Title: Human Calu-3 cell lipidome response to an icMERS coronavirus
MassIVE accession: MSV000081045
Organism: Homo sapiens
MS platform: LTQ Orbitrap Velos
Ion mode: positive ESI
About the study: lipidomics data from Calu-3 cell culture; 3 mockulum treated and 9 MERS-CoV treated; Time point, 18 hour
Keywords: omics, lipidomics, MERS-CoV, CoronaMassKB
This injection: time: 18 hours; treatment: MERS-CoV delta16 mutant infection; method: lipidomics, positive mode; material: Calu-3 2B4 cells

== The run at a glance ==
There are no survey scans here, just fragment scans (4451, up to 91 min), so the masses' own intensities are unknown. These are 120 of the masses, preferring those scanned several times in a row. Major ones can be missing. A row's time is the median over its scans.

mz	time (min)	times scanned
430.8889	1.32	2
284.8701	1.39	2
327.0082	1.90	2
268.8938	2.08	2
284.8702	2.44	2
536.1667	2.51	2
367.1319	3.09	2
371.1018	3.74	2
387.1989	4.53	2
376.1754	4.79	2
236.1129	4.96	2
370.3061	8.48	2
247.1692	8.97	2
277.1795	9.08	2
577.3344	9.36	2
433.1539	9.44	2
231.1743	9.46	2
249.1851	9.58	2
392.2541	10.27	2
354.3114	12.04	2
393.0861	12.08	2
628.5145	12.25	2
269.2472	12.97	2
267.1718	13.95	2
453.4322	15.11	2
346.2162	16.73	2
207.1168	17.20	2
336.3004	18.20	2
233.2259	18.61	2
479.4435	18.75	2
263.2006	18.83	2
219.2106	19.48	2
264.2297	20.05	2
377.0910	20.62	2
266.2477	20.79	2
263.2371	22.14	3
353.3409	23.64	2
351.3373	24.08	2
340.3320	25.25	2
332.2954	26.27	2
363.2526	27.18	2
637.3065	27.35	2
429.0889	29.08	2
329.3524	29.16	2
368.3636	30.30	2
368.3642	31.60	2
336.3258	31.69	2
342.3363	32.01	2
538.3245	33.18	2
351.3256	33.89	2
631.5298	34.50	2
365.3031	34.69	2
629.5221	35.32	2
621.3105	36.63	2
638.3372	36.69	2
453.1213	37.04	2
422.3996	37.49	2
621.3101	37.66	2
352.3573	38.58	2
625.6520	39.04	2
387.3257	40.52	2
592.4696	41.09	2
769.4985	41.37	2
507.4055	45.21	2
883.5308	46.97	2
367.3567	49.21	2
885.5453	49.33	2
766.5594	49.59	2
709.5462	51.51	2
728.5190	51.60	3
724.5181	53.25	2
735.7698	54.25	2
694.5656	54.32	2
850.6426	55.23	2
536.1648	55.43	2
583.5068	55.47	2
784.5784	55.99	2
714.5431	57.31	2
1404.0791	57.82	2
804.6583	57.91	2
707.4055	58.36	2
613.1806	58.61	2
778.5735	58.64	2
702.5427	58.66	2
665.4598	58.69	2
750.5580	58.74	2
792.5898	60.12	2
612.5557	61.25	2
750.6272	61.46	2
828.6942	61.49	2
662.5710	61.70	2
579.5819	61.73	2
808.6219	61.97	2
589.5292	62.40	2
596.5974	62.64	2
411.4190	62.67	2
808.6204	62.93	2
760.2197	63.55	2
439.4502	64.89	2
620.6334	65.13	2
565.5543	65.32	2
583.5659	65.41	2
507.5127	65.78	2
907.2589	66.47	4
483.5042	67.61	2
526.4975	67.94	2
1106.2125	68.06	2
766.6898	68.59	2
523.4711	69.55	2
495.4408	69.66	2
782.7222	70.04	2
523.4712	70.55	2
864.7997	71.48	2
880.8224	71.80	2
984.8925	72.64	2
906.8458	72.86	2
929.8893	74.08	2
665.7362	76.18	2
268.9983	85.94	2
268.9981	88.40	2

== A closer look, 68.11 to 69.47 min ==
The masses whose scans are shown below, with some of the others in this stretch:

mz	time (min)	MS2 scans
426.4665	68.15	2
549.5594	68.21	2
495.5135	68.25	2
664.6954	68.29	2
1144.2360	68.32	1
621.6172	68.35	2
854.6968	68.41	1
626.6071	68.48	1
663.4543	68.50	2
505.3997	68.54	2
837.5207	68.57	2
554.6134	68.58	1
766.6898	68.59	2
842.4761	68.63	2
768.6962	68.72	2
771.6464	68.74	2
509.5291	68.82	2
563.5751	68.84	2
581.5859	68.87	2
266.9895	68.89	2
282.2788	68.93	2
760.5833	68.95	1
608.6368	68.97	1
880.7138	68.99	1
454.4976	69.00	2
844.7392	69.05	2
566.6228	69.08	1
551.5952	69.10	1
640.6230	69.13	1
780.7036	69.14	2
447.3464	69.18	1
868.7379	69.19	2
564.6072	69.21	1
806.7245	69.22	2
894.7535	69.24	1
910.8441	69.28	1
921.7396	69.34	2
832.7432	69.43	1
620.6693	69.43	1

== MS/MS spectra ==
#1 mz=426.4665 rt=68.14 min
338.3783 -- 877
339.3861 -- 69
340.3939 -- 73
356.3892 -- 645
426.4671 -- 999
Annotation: Composition C28H60NO+; not identified further. Confidence 0.98.

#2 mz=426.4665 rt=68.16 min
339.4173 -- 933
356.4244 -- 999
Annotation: Best ion formula, uncertain: C28H60NO+.

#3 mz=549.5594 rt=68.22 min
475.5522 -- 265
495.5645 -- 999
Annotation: Best ion formula, uncertain: C37H73O2+. This scan alone may not settle the call. Much of the strong signal is not assigned to this ion.

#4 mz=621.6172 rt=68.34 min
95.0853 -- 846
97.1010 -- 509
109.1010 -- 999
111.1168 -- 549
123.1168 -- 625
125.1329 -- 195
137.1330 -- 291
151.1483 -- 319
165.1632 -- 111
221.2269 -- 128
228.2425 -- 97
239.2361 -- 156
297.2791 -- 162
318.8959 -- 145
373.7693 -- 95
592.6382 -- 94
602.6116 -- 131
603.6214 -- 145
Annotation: Best ion formula, uncertain: C41H81O3+. Confidence 0.59.

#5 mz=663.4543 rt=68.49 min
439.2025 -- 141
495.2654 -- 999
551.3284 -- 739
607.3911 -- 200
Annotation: Mass differences fit C4H8 to 607.3911. [M+H]+ of C42H63O4P; probably Tris(2,4-di-tert-butylphenyl)phosphate, CC(C)(C)c1ccc(OP(=O)(Oc2ccc(C(C)(C)C)cc2C(C)(C)C)Oc2ccc(C(C)(C)C)cc2C(C)(C)C)c(C(C)(C)C)c1 or a near isomer. Confidence 0.75. Likely class: Organic phosphoric acids and derivatives.
Structure candidates for C42H63O4P [M+H]+, most likely first: Tris(2,4-di-tert-butylphenyl)phosphate, CC(C)(C)c1ccc(OP(=O)(Oc2ccc(C(C)(C)C)cc2C(C)(C)C)Oc2ccc(C(C)(C)C)cc2C(C)(C)C)c(C(C)(C)C)c1 0.40 | tris(3,5-ditert-butylphenyl) phosphate, CC(C)(C)c1cc(OP(=O)(Oc2cc(C(C)(C)C)cc(C(C)(C)C)c2)Oc2cc(C(C)(C)C)cc(C(C)(C)C)c2)cc(C(C)(C)C)c1 0.04 | other 0.56

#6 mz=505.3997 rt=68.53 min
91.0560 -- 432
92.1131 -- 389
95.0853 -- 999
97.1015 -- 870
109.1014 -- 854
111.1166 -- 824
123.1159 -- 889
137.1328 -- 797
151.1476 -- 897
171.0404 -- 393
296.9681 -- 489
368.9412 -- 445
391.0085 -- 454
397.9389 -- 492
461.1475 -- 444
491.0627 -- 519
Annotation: Best ion formula, uncertain: C30H53N2O4+. Confidence 0.63.

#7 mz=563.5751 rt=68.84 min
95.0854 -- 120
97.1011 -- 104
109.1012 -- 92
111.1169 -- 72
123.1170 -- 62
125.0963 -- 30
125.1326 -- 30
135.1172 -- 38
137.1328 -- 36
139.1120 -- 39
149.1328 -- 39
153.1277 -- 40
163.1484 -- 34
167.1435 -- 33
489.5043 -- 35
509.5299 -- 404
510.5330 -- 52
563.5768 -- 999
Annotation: Best ion formula, uncertain: C38H75O2+. This scan alone may not settle the call. Confidence 0.78.

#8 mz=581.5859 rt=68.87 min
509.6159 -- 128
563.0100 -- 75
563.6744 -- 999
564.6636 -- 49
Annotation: Reads as inorganic or metal-containing ion. Confidence 0.65.

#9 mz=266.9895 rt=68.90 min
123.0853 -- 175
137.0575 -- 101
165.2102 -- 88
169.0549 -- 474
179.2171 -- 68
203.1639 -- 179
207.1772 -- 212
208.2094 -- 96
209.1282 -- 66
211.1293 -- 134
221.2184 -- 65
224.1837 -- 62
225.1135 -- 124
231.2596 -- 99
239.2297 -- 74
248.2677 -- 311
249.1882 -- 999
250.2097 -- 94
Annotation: Reads as inorganic or metal-containing ion. This scan alone may not settle the call. Confidence 0.78.

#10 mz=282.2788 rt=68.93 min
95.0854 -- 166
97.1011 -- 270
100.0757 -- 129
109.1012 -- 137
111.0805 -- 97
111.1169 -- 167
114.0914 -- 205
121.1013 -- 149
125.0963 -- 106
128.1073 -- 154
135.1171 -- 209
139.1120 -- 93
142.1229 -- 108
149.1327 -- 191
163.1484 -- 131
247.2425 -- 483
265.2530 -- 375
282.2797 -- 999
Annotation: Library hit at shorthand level: FA 18:1 amide | C18H35NO | [M+H]+.

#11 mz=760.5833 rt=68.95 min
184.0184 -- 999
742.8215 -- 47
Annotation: Best ion formula, uncertain: C42H83NO8P+. This scan alone may not settle the call. Much of the strong signal is not assigned to this ion.

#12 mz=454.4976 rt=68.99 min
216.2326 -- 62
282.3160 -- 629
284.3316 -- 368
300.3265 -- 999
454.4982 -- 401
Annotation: Ion C30H64NO+, likely [M]+ of C30H64NO; structure open. Confidence 0.78.

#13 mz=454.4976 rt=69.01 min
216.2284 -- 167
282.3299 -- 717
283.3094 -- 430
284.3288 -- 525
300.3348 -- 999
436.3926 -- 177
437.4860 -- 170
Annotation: Composition C30H64NO+; not identified further. This scan alone may not settle the call.

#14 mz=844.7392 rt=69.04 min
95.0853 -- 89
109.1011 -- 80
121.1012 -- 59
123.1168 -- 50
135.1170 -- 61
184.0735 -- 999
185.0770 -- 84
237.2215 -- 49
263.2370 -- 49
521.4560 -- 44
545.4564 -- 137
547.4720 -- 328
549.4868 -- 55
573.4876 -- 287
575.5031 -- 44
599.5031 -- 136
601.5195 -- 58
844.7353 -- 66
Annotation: triacylglycerol; TG 50:4; C53H94O6; [M+NH4]+. Sum composition; the individual chains are not resolved.

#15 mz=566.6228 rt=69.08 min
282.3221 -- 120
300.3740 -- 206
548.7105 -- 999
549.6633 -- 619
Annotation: Composition C38H80NO+; not identified further. This scan alone may not settle the call.

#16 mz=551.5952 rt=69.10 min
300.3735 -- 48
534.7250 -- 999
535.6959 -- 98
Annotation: Reads as inorganic or metal-containing ion. Confidence 0.65.

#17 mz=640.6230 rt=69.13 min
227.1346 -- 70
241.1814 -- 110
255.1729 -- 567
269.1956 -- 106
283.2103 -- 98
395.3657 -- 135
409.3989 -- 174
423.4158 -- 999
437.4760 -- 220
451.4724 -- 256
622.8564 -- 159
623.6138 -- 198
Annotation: Best ion formula, uncertain: C40H82NO4+.

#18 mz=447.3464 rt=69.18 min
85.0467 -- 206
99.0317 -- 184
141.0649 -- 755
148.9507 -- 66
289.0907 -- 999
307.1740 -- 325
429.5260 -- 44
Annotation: Best ion formula, uncertain: C28H47O4+. This scan alone may not settle the call. Much of the strong signal is not assigned to this ion.

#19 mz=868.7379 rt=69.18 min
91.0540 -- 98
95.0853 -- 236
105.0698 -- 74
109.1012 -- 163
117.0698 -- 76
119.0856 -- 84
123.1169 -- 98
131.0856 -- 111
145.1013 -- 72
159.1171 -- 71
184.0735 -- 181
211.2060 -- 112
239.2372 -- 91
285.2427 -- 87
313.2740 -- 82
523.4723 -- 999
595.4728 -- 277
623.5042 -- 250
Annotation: triacylglycerol; TG 52:6; C55H94O6; [M+NH4]+.

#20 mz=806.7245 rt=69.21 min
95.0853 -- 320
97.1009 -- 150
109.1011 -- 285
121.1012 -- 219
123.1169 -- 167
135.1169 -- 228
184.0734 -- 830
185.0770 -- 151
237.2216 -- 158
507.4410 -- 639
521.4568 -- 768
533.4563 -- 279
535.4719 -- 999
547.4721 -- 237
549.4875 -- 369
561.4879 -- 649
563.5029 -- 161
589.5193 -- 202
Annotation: triacylglycerol; TG 47:2; C50H92O6; [M+NH4]+. Sum composition; the individual chains are not resolved.

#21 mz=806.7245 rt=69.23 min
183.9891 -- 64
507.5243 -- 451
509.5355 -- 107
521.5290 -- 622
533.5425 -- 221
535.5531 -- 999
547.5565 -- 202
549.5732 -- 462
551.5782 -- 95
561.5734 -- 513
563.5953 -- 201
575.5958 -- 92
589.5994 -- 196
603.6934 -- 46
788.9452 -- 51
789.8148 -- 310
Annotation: Best ion formula, uncertain: C50H96NO6+. This scan alone may not settle the call.

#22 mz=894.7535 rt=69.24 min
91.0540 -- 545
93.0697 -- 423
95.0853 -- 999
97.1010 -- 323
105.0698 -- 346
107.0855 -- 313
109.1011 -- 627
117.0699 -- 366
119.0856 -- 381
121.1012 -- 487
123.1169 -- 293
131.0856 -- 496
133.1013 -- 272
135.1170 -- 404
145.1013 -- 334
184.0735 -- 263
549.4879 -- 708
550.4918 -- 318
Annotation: Ion C57H100NO6+, likely [M+NH4]+ of C57H96O6; structure open. Confidence 0.96. Likely class: Glycerolipids.

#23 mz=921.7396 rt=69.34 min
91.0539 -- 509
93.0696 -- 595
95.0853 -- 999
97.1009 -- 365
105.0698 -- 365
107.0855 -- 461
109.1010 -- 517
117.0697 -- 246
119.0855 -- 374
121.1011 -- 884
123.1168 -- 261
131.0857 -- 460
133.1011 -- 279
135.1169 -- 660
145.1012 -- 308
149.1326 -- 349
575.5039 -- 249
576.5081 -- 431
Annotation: By mass alone: 135.1169 C10H15+, 121.1011 C9H13+, 109.1010 C8H13+, 95.0853 C7H11+, 93.0696 C7H9+. No confident formula. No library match.

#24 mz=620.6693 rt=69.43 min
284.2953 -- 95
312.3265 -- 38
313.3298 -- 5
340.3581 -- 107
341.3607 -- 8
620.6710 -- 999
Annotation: Best ion formula, uncertain: C42H86NO+. Confidence 0.67.

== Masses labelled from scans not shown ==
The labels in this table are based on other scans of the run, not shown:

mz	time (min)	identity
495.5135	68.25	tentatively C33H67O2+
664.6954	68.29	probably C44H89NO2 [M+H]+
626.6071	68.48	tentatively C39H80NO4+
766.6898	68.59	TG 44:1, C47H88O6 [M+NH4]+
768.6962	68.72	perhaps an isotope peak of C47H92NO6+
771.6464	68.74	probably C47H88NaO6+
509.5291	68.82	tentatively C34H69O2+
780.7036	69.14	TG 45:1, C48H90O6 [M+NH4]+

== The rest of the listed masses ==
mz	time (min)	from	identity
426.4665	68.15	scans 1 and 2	C28H60NO+
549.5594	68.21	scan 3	tentatively C37H73O2+ (the spectrum may be mixed)
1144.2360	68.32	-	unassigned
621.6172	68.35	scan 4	tentatively C41H81O3+
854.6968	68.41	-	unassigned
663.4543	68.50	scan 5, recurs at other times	likely Tris(2,4-di-tert-butylphenyl)phosphate or an isomer, C42H63O4P [M+H]+, usually a lab contaminant (perhaps background, or a peak's tail)
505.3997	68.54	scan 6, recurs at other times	tentatively C30H53N2O4+ (perhaps background, or a peak's tail)
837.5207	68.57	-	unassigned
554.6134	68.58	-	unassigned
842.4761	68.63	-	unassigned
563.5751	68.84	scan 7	tentatively C38H75O2+
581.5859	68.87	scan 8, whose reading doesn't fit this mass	unassigned
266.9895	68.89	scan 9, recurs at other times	probably an inorganic or metal-containing ion (perhaps background, or a peak's tail)
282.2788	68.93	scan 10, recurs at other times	putatively FA 18:1 amide, C18H35NO [M+H]+, usually a lab contaminant (perhaps background, or a peak's tail)
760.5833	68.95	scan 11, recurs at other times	tentatively C42H83NO8P+ (the spectrum may be mixed) (perhaps background, or a peak's tail)
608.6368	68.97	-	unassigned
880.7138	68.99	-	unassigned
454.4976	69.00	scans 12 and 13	probably C30H64NO [M]+
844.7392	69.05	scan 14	TG 50:4, C53H94O6 [M+NH4]+
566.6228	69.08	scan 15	probably C38H80NO+
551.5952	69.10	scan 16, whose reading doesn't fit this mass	unassigned
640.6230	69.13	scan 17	tentatively C40H82NO4+
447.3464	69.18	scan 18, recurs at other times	tentatively C28H47O4+ (the spectrum may be mixed) (perhaps background, or a peak's tail)
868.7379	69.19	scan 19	TG 52:6, C55H94O6 [M+NH4]+
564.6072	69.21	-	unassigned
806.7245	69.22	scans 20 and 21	TG 47:2, C50H92O6 [M+NH4]+
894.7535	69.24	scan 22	probably C57H96O6 [M+NH4]+
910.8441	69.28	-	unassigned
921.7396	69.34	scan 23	unassigned
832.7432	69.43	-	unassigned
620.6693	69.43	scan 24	tentatively C42H86NO+